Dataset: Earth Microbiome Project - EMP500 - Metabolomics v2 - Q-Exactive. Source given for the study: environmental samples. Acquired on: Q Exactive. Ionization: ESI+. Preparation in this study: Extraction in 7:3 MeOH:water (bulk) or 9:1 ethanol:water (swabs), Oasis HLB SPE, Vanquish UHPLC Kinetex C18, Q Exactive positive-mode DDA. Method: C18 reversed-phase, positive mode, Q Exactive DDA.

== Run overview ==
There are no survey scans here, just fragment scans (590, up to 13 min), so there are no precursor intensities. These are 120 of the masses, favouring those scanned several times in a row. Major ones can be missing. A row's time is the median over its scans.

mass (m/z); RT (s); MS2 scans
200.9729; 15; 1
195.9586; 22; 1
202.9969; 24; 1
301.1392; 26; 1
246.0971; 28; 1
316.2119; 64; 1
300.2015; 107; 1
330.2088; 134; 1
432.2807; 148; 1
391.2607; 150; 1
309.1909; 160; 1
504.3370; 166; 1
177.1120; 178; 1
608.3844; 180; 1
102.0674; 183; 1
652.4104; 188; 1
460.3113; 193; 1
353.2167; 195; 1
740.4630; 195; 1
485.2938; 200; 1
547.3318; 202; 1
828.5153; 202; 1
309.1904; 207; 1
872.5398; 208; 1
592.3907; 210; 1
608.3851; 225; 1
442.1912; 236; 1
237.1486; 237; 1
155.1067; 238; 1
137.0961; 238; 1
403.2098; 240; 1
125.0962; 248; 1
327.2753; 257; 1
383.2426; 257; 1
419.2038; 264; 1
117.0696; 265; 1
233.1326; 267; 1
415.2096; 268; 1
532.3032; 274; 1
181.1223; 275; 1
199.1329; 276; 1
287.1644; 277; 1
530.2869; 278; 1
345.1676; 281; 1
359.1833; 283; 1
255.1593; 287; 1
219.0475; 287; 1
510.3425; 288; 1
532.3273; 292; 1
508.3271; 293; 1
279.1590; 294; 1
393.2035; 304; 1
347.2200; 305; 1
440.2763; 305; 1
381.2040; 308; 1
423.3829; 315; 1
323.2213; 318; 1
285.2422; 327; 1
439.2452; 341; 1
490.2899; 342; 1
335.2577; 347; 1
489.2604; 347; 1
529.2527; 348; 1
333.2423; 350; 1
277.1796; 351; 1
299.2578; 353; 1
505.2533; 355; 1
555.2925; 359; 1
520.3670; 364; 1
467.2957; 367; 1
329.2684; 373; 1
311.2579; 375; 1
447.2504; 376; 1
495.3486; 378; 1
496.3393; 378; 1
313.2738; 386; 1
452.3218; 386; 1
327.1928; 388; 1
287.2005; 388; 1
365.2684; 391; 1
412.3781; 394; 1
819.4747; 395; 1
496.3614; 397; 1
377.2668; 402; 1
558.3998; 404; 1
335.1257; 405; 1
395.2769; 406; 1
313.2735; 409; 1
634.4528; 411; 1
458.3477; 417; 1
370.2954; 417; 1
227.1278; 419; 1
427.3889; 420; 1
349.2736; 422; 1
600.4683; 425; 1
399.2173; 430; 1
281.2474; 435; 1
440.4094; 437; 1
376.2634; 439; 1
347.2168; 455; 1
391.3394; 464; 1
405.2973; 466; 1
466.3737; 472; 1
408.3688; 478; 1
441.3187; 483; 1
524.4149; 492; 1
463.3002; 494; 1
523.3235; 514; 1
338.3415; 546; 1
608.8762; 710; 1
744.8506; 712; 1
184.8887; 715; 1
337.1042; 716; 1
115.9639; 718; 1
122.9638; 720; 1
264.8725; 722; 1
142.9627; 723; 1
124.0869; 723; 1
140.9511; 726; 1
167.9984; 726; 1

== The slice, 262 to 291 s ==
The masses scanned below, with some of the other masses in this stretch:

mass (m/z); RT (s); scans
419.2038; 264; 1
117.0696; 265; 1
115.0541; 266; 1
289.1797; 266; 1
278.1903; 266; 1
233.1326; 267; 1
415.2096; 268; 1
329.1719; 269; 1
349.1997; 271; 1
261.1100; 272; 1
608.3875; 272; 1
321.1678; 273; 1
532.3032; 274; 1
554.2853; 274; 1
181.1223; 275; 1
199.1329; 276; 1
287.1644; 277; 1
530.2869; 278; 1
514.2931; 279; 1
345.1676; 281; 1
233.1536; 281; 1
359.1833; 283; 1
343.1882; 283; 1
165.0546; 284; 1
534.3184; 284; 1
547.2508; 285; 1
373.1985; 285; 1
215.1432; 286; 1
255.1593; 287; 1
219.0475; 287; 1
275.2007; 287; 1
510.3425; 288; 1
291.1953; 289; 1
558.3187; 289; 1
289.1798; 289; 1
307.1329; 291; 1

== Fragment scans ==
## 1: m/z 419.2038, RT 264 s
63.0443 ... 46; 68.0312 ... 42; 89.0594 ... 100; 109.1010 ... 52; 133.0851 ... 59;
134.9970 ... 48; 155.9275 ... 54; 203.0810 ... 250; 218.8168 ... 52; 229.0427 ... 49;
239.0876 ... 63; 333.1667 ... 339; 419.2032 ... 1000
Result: Best ion formula, uncertain: C21H32NaO7+.
Assigned peaks:
63.0443 C2H7O2+
89.0594 C4H9O2+
109.1010 C8H13+
133.0851 C6H13O3+
333.1667 C17H26NaO5+ loss of C4H6O2
419.2032 C21H32NaO7+ (precursor)

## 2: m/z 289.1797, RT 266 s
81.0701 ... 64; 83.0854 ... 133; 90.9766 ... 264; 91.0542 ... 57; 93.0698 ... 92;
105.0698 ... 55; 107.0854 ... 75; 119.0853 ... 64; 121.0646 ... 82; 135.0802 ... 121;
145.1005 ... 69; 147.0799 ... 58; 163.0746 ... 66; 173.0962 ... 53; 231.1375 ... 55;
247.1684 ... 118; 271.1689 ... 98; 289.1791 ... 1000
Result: Composition C18H25O3+; not identified further.
Assigned peaks:
81.0701 C6H9+
83.0854 C6H11+
91.0542 C7H7+ loss of C11H18O3
93.0698 C7H9+ loss of C11H16O3
105.0698 C8H9+ loss of C10H16O3
107.0854 C8H11+ loss of C10H14O3
119.0853 C9H11+ loss of C9H14O3
121.0646 C8H9O+ loss of C10H16O2
135.0802 C9H11O+ loss of C9H14O2
145.1005 C11H13+ loss of C7H12O3
147.0799 C10H11O+ loss of C8H14O2
163.0746 C10H11O2+ loss of C8H14O
173.0962 C12H13O+ loss of C6H12O2
231.1375 C15H19O2+ loss of C3H6O
247.1684 C16H23O2+ loss of C2H2O
271.1689 C18H23O2+ loss of H2O
289.1791 C18H25O3+ (precursor)
Possible structures for C18H24O3 [M+H]+ (probability):
CC(=O)C=CC=C(C)C=CC1=C(C)C(=O)C(O)CC1(C)C (0.08)
C=CCC1=C(C)C(OC(=O)C2C(C=CC)C2(C)C)CC1=O (0.04)
Hynapene B, CC1=C(C=CC=CC(=O)O)C2C(C)CC(C)CC2CC1=O (0.03)
none of these (0.85)

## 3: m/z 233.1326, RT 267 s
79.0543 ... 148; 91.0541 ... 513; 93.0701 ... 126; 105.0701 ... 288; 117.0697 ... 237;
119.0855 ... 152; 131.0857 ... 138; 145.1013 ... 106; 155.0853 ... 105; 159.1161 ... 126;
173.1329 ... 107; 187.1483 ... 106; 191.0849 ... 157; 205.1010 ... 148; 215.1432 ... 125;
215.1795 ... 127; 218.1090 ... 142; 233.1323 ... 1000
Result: Composition C18H17+; not identified further.
Assigned peaks:
79.0543 C6H7+ loss of C12H10
91.0541 C7H7+ loss of C11H10
93.0701 C7H9+ loss of C11H8
105.0701 C8H9+ loss of C10H8
117.0697 C9H9+ loss of C9H8
119.0855 C9H11+ loss of C9H6
131.0857 C10H11+ loss of C8H6
145.1013 C11H13+ loss of C7H4
155.0853 C12H11+ loss of C6H6
191.0849 C15H11+ loss of C3H6
205.1010 C16H13+ loss of C2H4
218.1090 C17H14+•
233.1323 C18H17+ (precursor)

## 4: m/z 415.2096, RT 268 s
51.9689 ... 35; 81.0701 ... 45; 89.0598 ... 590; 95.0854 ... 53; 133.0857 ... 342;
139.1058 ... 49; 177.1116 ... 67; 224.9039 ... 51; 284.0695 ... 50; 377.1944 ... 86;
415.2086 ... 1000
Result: Best ion formula, uncertain: C22H32NaO6+. This ion alone may not settle the call.
Assigned peaks:
81.0701 C6H9+
95.0854 C7H11+
377.1944 C19H30NaO6+ loss of C3H2
415.2086 C22H32NaO6+ (precursor)

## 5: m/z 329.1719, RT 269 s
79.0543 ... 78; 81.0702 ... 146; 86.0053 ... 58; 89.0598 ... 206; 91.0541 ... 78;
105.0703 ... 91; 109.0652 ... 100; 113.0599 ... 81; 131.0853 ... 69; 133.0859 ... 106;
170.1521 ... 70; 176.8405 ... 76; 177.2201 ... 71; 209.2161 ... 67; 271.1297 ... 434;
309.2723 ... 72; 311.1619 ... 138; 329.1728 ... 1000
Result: Best ion formula, uncertain: C18H26NaO4+.
Assigned peaks:
79.0543 C6H7+
81.0702 C6H9+
91.0541 C7H7+
105.0703 C8H9+
109.0652 C7H9O+
113.0599 C6H9O2+
131.0853 C10H11+ loss of C8H15NaO4
271.1297 C15H20NaO3+ loss of C3H6O
311.1619 C18H24NaO3+ loss of H2O
329.1728 C18H26NaO4+ (precursor)

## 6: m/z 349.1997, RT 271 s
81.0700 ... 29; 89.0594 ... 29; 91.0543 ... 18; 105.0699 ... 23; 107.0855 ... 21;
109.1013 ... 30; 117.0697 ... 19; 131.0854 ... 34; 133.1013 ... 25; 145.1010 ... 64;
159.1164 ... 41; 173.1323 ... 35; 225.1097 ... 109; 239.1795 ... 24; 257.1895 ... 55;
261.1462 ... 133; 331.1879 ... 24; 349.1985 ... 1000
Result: Likely formula C18H30O5 ([M+Na]+, ion C18H30NaO5+).
Assigned peaks:
81.0700 C6H9+
91.0543 C7H7+
105.0699 C8H9+
107.0855 C8H11+
109.1013 C8H13+
117.0697 C9H9+
131.0854 C10H11+
133.1013 C10H13+
145.1010 C11H13+
159.1164 C12H15+
173.1323 C13H17+
225.1097 C10H18NaO4+ loss of C8H12O
257.1895 C18H25O+
261.1462 C14H22NaO3+ loss of C4H8O2
331.1879 C18H28NaO4+ loss of H2O
349.1985 C18H30NaO5+ (precursor)

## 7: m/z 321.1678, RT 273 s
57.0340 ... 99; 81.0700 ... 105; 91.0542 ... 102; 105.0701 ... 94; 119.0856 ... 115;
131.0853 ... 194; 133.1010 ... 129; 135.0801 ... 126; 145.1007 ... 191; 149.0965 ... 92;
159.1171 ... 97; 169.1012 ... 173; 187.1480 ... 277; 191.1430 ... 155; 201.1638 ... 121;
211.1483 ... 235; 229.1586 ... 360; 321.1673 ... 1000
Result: Likely formula C16H26O5 ([M+Na]+, ion C16H26NaO5+).
Assigned peaks:
57.0340 C3H5O+
81.0700 C6H9+
91.0542 C7H7+
105.0701 C8H9+
119.0856 C9H11+
131.0853 C10H11+
133.1010 C10H13+ loss of C6H13NaO5
135.0801 C9H11O+ loss of C7H15NaO4
145.1007 C11H13+
149.0965 C10H13O+ loss of C6H13NaO4
159.1171 C12H15+
169.1012 C13H13+
187.1480 C14H19+
191.1430 C13H19O+ loss of C3H7NaO4
201.1638 C15H21+
229.1586 C16H21O+
321.1673 C16H26NaO5+ (precursor)

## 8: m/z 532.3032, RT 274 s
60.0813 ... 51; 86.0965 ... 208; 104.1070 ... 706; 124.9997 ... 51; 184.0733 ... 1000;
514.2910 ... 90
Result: Probably PC 18:3, C26H46NO8P, as [M+H]+.
Assigned peaks:
60.0813 C3H10N+
86.0965 C5H12N+
104.1070 C5H14NO+
124.9997 C2H6O4P+
184.0733 C5H15NO4P+
514.2910 C26H45NO7P+ loss of H2O

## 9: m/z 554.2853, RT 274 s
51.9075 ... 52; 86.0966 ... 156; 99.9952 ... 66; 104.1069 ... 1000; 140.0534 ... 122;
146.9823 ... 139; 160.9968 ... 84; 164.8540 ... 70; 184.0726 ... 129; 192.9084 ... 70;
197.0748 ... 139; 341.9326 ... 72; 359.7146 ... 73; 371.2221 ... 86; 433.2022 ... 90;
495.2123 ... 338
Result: Appears at about the same time as scan 8, and together they fit one molecule, C26H46NO8P, as [M+H]+ there and [M+Na]+ here. So this ion is probably C26H46NNaO8P+.
Assigned peaks:
86.0966 C5H12N+
104.1069 C5H14NO+
146.9823 C2H5NaO4P+
160.9968 C3H7NaO4P+
371.2221 C23H31O4+
495.2123 C23H37NaO8P+ loss of C3H9N

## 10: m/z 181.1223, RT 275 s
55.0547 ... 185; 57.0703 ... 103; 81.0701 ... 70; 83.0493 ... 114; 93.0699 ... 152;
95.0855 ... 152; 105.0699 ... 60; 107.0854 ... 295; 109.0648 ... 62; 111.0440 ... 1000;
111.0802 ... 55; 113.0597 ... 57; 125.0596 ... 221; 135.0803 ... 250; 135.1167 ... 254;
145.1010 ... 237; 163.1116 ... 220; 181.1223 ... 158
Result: Likely formula C11H16O2 ([M+H]+, ion C11H17O2+).
Assigned peaks:
55.0547 C4H7+ loss of C7H10O2
57.0703 C4H9+ loss of C7H8O2
81.0701 C6H9+ loss of C5H8O2
83.0493 C5H7O+ loss of C6H10O
93.0699 C7H9+ loss of C4H8O2
95.0855 C7H11+ loss of C4H6O2
105.0699 C8H9+ loss of C3H8O2
107.0854 C8H11+ loss of C3H6O2
109.0648 C7H9O+ loss of C4H8O
111.0440 C6H7O2+ loss of C5H10
111.0802 C7H11O+ loss of C4H6O
113.0597 C6H9O2+ loss of C5H8
125.0596 C7H9O2+ loss of C4H8
135.0803 C9H11O+ loss of C2H6O
135.1167 C10H15+ loss of CH2O2
145.1010 C11H13+ loss of 2 H2O
163.1116 C11H15O+ loss of H2O
181.1223 C11H17O2+ (precursor)

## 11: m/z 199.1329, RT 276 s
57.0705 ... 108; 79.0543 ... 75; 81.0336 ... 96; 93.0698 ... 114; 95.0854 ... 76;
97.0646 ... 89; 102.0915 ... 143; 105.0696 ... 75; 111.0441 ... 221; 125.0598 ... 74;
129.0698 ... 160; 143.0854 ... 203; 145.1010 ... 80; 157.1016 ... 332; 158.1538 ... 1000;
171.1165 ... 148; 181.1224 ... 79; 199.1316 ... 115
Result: Composition C11H19O3+; not identified further.

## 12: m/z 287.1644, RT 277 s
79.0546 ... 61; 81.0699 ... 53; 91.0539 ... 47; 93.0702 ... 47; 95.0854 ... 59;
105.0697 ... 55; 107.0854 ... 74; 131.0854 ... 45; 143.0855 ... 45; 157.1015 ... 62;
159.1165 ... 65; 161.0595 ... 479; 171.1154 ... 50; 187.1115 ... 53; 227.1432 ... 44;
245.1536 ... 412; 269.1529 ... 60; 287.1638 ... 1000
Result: Composition C18H23O3+; not identified further.
Assigned peaks:
79.0546 C6H7+
81.0699 C6H9+
91.0539 C7H7+ loss of C11H16O3
93.0702 C7H9+ loss of C11H14O3
95.0854 C7H11+ loss of C11H12O3
105.0697 C8H9+ loss of C10H14O3
107.0854 C8H11+ loss of C10H12O3
131.0854 C10H11+ loss of C8H12O3
143.0855 C11H11+ loss of C7H12O3
157.1015 C12H13+ loss of C6H10O3
159.1165 C12H15+ loss of C6H8O3
161.0595 C10H9O2+ loss of C8H14O
187.1115 C13H15O+ loss of C5H8O2
227.1432 C16H19O+ loss of C2H4O2
245.1536 C16H21O2+ loss of C2H2O
269.1529 C18H21O2+ loss of H2O
287.1638 C18H23O3+ (precursor)

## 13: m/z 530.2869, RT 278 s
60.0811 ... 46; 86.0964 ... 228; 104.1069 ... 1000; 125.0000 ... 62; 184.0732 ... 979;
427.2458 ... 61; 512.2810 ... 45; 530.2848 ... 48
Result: Tentative formulas, best first: C26H45NO8P+, score 0.63. The first would be C26H44NO8P as [M+H]+. Assuming C26H45NO8P+: fragment formulas: 427.2458 C19H40O8P+, 184.0732 C5H15NO4P+, 125.0000 C2H6O4P+, 104.1069 C5H14NO+, 86.0964 C5H12N+, 60.0811 C3H10N+.

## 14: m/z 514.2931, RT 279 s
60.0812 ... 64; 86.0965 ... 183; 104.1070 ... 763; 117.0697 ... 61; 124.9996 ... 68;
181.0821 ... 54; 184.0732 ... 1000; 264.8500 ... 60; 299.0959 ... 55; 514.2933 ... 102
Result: Comes out with scan 8, and the two masses fit one molecule, C26H46NO8P, as [M+H]+ there and [M+H-H2O]+ here. Going by this scan only: [M+H]+ of LPC 18:5, C26H44NO7P (rule-based lipid annotation). The chain is known only by its carbons and double bonds.
Assigned peaks:
60.0812 C3H10N+
86.0965 C5H12N+
104.1070 C5H14NO+
117.0697 C9H9+
124.9996 C2H6O4P+
184.0732 C5H15NO4P+
514.2933 C26H45NO7P+ (precursor)

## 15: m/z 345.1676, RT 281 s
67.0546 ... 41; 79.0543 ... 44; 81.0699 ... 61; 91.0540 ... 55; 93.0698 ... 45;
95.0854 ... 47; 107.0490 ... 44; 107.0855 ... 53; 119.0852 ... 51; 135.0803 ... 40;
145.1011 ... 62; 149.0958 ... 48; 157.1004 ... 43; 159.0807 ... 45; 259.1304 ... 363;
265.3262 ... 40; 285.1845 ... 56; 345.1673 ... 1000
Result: Best ion formula, uncertain: C18H26NaO5+.
Assigned peaks:
67.0546 C5H7+
79.0543 C6H7+
81.0699 C6H9+
91.0540 C7H7+
93.0698 C7H9+
95.0854 C7H11+
107.0490 C7H7O+
107.0855 C8H11+
119.0852 C9H11+
135.0803 C9H11O+
145.1011 C11H13+
149.0958 C10H13O+ loss of C8H13NaO4
157.1004 C12H13+ loss of C6H13NaO5
159.0807 C11H11O+ loss of C7H15NaO4
259.1304 C14H20NaO3+ loss of C4H6O2
345.1673 C18H26NaO5+ (precursor)

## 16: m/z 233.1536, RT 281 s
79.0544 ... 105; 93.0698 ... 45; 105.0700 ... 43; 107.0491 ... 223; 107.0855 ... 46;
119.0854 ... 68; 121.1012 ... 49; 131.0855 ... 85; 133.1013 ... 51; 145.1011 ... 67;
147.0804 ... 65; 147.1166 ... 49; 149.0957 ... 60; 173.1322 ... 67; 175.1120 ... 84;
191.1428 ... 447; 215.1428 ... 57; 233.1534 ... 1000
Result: Composition C15H21O2+; not identified further.
Assigned peaks:
79.0544 C6H7+ loss of C9H14O2
93.0698 C7H9+ loss of C8H12O2
105.0700 C8H9+ loss of C7H12O2
107.0491 C7H7O+ loss of C8H14O
107.0855 C8H11+ loss of C7H10O2
119.0854 C9H11+ loss of C6H10O2
121.1012 C9H13+ loss of C6H8O2
131.0855 C10H11+ loss of C5H10O2
133.1013 C10H13+ loss of C5H8O2
145.1011 C11H13+ loss of C4H8O2
147.0804 C10H11O+ loss of C5H10O
147.1166 C11H15+ loss of C4H6O2
149.0957 C10H13O+ loss of C5H8O
173.1322 C13H17+ loss of C2H4O2
175.1120 C12H15O+ loss of C3H6O
191.1428 C13H19O+ loss of C2H2O
215.1428 C15H19O+ loss of H2O
233.1534 C15H21O2+ (precursor)

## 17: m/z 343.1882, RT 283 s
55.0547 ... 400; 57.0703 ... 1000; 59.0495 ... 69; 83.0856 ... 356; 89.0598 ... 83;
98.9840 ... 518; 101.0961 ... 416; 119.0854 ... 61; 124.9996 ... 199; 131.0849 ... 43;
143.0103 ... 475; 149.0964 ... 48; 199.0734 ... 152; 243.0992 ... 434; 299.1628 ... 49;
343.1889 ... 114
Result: Likely formula C14H31O7P ([M+H]+, ion C14H32O7P+). Likely class: Organic phosphoric acids and derivatives.
Assigned peaks:
55.0547 C4H7+
57.0703 C4H9+
59.0495 C3H7O+
83.0856 C6H11+
89.0598 C4H9O2+
98.9840 H4O4P+
101.0961 C6H13O+
119.0854 C9H11+
124.9996 C2H6O4P+
131.0849 C10H11+
143.0103 C2H8O5P+
149.0964 C10H13O+
199.0734 C6H16O5P+ loss of C8H16O2
243.0992 C8H20O6P+ loss of C6H12O
343.1889 C14H32O7P+ (precursor)

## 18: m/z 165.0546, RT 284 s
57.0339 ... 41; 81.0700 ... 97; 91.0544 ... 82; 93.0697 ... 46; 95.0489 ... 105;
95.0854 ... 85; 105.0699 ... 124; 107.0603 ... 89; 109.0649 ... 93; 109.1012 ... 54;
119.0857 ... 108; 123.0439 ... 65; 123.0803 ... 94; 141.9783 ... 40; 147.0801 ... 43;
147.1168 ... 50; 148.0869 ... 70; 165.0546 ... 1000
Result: Composition C9H9O3+; not identified further.
Assigned peaks:
57.0339 C3H5O+ loss of C6H4O2
81.0700 C6H9+ loss of C3O3
91.0544 C7H7+ loss of C2H2O3
93.0697 C7H9+ loss of C2O3
95.0489 C6H7O+ loss of C3H2O2
109.0649 C7H9O+ loss of C2O2
123.0439 C7H7O2+ loss of C2H2O
165.0546 C9H9O3+ (precursor)

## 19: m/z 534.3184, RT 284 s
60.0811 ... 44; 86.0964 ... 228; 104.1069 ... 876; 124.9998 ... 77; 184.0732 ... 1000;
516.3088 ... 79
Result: Probably PC 18:2, C26H48NO8P, as [M+H]+.
Assigned peaks:
60.0811 C3H10N+
86.0964 C5H12N+
104.1069 C5H14NO+
124.9998 C2H6O4P+
184.0732 C5H15NO4P+
516.3088 C26H47NO7P+ loss of H2O

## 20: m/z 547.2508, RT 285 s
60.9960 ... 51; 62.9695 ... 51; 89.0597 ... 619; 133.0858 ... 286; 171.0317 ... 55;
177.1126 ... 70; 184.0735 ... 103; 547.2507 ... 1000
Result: Low-mass fragments fit 133.0858 C6H13O3+, 89.0597 C4H9O2+.

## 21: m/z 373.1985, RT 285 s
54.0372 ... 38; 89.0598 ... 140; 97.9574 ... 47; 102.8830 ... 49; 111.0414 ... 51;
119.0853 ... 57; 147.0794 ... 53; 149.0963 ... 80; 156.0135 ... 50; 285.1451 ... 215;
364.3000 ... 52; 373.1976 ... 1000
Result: Best ion formula, uncertain: C20H30NaO5+.
Assigned peaks:
111.0414 C4H8NaO2+
119.0853 C9H11+
147.0794 C10H11O+
149.0963 C10H13O+
285.1451 C16H22NaO3+ loss of C4H8O2
373.1976 C20H30NaO5+ (precursor)

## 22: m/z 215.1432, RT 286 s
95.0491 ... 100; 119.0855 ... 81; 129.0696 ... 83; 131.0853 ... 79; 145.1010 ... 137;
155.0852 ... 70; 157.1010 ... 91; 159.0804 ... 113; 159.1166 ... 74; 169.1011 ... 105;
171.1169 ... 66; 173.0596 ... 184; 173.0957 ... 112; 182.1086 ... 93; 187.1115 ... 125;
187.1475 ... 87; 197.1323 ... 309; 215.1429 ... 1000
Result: Composition C15H19O+; not identified further. Likely class: Prenol lipids.
Assigned peaks:
95.0491 C6H7O+ loss of C9H12
119.0855 C9H11+ loss of C6H8O
129.0696 C10H9+ loss of C5H10O
131.0853 C10H11+ loss of C5H8O
145.1010 C11H13+ loss of C4H6O
155.0852 C12H11+ loss of C3H8O
157.1010 C12H13+ loss of C3H6O
159.0804 C11H11O+ loss of C4H8
159.1166 C12H15+ loss of C3H4O
169.1011 C13H13+ loss of C2H6O
171.1169 C13H15+ loss of C2H4O
173.0957 C12H13O+ loss of C3H6
182.1086 C14H14+•
187.1115 C13H15O+ loss of C2H4
187.1475 C14H19+ loss of CO
197.1323 C15H17+ loss of H2O
215.1429 C15H19O+ (precursor)

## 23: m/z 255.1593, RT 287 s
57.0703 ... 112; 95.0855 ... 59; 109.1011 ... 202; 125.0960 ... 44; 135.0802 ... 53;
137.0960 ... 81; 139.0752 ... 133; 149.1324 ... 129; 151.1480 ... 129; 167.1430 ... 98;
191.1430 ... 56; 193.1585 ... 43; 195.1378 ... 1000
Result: Composition C14H23O4+; not identified further.
Assigned peaks:
57.0703 C4H9+ loss of C10H14O4
95.0855 C7H11+ loss of C7H12O4
109.1011 C8H13+ loss of C6H10O4
125.0960 C8H13O+ loss of C6H10O3
135.0802 C9H11O+ loss of C5H12O3
137.0960 C9H13O+ loss of C5H10O3
139.0752 C8H11O2+ loss of C6H12O2
149.1324 C11H17+ loss of C3H6O4
151.1480 C11H19+ loss of C3H4O4
167.1430 C11H19O+ loss of C3H4O3
191.1430 C13H19O+ loss of CH2O2 + H2O
193.1585 C13H21O+ loss of CH2O3
195.1378 C12H19O2+ loss of C2H4O2

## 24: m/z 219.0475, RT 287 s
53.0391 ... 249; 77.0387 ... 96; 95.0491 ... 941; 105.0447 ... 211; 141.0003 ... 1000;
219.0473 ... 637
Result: Putatively Diphenylsulfone (C12H10O2S, [M+H]+): O=S(=O)(c1ccccc1)c1ccccc1. Class: Benzenoids > Benzene and substituted derivatives.
Assigned peaks:
53.0391 C4H5+ loss of C8H6O2S
77.0387 C6H5+ phenyl
95.0491 C6H7O+ loss of C6H4OS
141.0003 C6H5O2S+ from *S(=O)(=O)c1ccccc1
219.0473 C12H11O2S+ (precursor)

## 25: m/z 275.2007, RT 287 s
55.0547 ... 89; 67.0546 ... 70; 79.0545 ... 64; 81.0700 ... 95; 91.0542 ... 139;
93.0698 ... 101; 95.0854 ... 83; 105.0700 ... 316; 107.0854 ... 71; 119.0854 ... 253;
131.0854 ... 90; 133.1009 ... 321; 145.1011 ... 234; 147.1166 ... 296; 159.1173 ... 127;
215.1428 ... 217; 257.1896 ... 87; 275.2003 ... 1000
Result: Composition C18H27O2+; not identified further. Likely class: Fatty Acyls.
Assigned peaks:
55.0547 C4H7+
67.0546 C5H7+
79.0545 C6H7+ loss of C12H20O2
81.0700 C6H9+ loss of C12H18O2
91.0542 C7H7+ loss of C11H20O2
93.0698 C7H9+ loss of C11H18O2
95.0854 C7H11+ loss of C11H16O2
105.0700 C8H9+ loss of C10H18O2
107.0854 C8H11+ loss of C10H16O2
119.0854 C9H11+ loss of C9H16O2
131.0854 C10H11+ loss of C8H16O2
133.1009 C10H13+ loss of C8H14O2
145.1011 C11H13+ loss of C7H14O2
147.1166 C11H15+ loss of C7H12O2
159.1173 C12H15+ loss of C6H12O2
215.1428 C15H19O+ loss of C3H8O
257.1896 C18H25O+ loss of H2O
275.2003 C18H27O2+ (precursor)

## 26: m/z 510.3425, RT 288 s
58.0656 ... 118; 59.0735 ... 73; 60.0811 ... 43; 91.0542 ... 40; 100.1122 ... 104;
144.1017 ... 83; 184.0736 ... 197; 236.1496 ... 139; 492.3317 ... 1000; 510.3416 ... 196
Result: Likely formula C28H47NO7 ([M+H]+, ion C28H48NO7+). This scan alone may not settle the call.
Assigned peaks:
58.0656 C3H8N+
60.0811 C3H10N+
91.0542 C7H7+
100.1122 C6H14N+
144.1017 C7H14NO2+
236.1496 C10H22NO5+
492.3317 C28H46NO6+ loss of H2O
510.3416 C28H48NO7+ (precursor)

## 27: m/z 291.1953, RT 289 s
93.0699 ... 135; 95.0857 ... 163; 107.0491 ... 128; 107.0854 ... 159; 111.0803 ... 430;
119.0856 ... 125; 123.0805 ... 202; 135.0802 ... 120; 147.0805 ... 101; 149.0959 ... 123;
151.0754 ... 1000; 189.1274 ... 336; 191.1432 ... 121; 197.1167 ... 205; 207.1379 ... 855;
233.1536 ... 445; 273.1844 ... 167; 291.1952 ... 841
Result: Composition C18H27O3+; not identified further.
Assigned peaks:
93.0699 C7H9+ loss of C11H18O3
95.0857 C7H11+ loss of C11H16O3
107.0491 C7H7O+ loss of C11H20O2
107.0854 C8H11+ loss of C10H16O3
111.0803 C7H11O+ loss of C11H16O2
119.0856 C9H11+ loss of C9H16O3
123.0805 C8H11O+ loss of C10H16O2
135.0802 C9H11O+ loss of C9H16O2
147.0805 C10H11O+ loss of C8H16O2
149.0959 C10H13O+ loss of C8H14O2
151.0754 C9H11O2+ loss of C9H16O
189.1274 C13H17O+ loss of C5H10O2
191.1432 C13H19O+ loss of C5H8O2
197.1167 C11H17O3+ loss of C7H10
207.1379 C13H19O2+ loss of C5H8O
233.1536 C15H21O2+ loss of C3H6O
273.1844 C18H25O2+ loss of H2O
291.1952 C18H27O3+ (precursor)

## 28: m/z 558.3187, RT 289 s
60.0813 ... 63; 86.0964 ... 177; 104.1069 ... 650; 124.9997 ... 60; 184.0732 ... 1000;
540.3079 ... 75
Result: Tentatively the lipid LPC 20:5;O (C28H48NO8P, [M+H]+).
Assigned peaks:
60.0813 C3H10N+
86.0964 C5H12N+
104.1069 C5H14NO+
124.9997 C2H6O4P+
184.0732 C5H15NO4P+
540.3079 C28H47NO7P+ loss of H2O

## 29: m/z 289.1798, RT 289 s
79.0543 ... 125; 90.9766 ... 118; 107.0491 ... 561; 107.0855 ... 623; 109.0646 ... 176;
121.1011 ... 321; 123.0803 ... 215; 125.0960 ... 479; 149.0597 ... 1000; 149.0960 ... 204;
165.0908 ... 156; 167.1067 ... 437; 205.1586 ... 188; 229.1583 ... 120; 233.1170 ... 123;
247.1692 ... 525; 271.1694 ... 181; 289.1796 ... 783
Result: Composition C18H25O3+; not identified further.
Assigned peaks:
79.0543 C6H7+
107.0491 C7H7O+ loss of C11H18O2
107.0855 C8H11+ loss of C10H14O3
109.0646 C7H9O+ loss of C11H16O2
121.1011 C9H13+ loss of C9H12O3
123.0803 C8H11O+ loss of C10H14O2
125.0960 C8H13O+ loss of C10H12O2
149.0597 C9H9O2+ loss of C9H16O
149.0960 C10H13O+ loss of C8H12O2
165.0908 C10H13O2+ loss of C8H12O
167.1067 C10H15O2+ loss of C8H10O
205.1586 C14H21O+ loss of C4H4O2
229.1583 C16H21O+ loss of C2H4O2
233.1170 C14H17O3+ loss of C4H8
247.1692 C16H23O2+ loss of C2H2O
271.1694 C18H23O2+ loss of H2O
289.1796 C18H25O3+ (precursor)

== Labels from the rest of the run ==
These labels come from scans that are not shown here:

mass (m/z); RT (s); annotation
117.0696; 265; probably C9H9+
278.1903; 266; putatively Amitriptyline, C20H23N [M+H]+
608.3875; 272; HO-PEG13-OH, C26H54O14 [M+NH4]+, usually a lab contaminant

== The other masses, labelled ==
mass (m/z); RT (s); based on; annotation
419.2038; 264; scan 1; tentatively C21H32NaO7+
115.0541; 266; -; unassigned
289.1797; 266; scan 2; C18H25O3+
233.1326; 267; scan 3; C18H17+
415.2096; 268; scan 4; tentatively C22H32NaO6+
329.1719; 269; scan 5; tentatively C18H26NaO4+
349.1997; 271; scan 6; probably C18H30O5 [M+Na]+
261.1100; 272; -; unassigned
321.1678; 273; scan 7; probably C16H26O5 [M+Na]+
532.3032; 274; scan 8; likely PC 18:3, C26H46NO8P [M+H]+
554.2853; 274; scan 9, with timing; probably [M+Na]+ of the molecule that gives 532.3032 (likely PC 18:3)
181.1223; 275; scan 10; probably C11H16O2 [M+H]+
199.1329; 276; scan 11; probably C11H19O3+
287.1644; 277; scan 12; C18H23O3+
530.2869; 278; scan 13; unassigned
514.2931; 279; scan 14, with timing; LPC 18:5, C26H44NO7P [M+H]+, though it may just be [M+H-H2O]+ of the molecule that gives 532.3032 (likely PC 18:3)
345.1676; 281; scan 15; tentatively C18H26NaO5+
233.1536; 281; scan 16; C15H21O2+
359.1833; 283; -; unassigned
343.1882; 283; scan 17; probably C14H31O7P [M+H]+
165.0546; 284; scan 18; C9H9O3+
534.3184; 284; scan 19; likely PC 18:2, C26H48NO8P [M+H]+
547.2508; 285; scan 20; unassigned
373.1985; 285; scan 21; tentatively C20H30NaO5+
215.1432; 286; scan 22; C15H19O+
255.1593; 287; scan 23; C14H23O4+
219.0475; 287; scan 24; putatively Diphenylsulfone, C12H10O2S [M+H]+, usually a lab contaminant
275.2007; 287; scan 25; C18H27O2+
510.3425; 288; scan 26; probably C28H47NO7 [M+H]+
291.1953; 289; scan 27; C18H27O3+
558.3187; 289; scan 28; tentatively LPC 20:5;O, C28H48NO8P [M+H]+
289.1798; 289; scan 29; C18H25O3+
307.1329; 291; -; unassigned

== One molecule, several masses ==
- At 274 s, 2 masses probably come from one molecule, likely PC 18:3 (C26H46NO8P): 532.3032 [M+H]+ and 554.2853 [M+Na]+.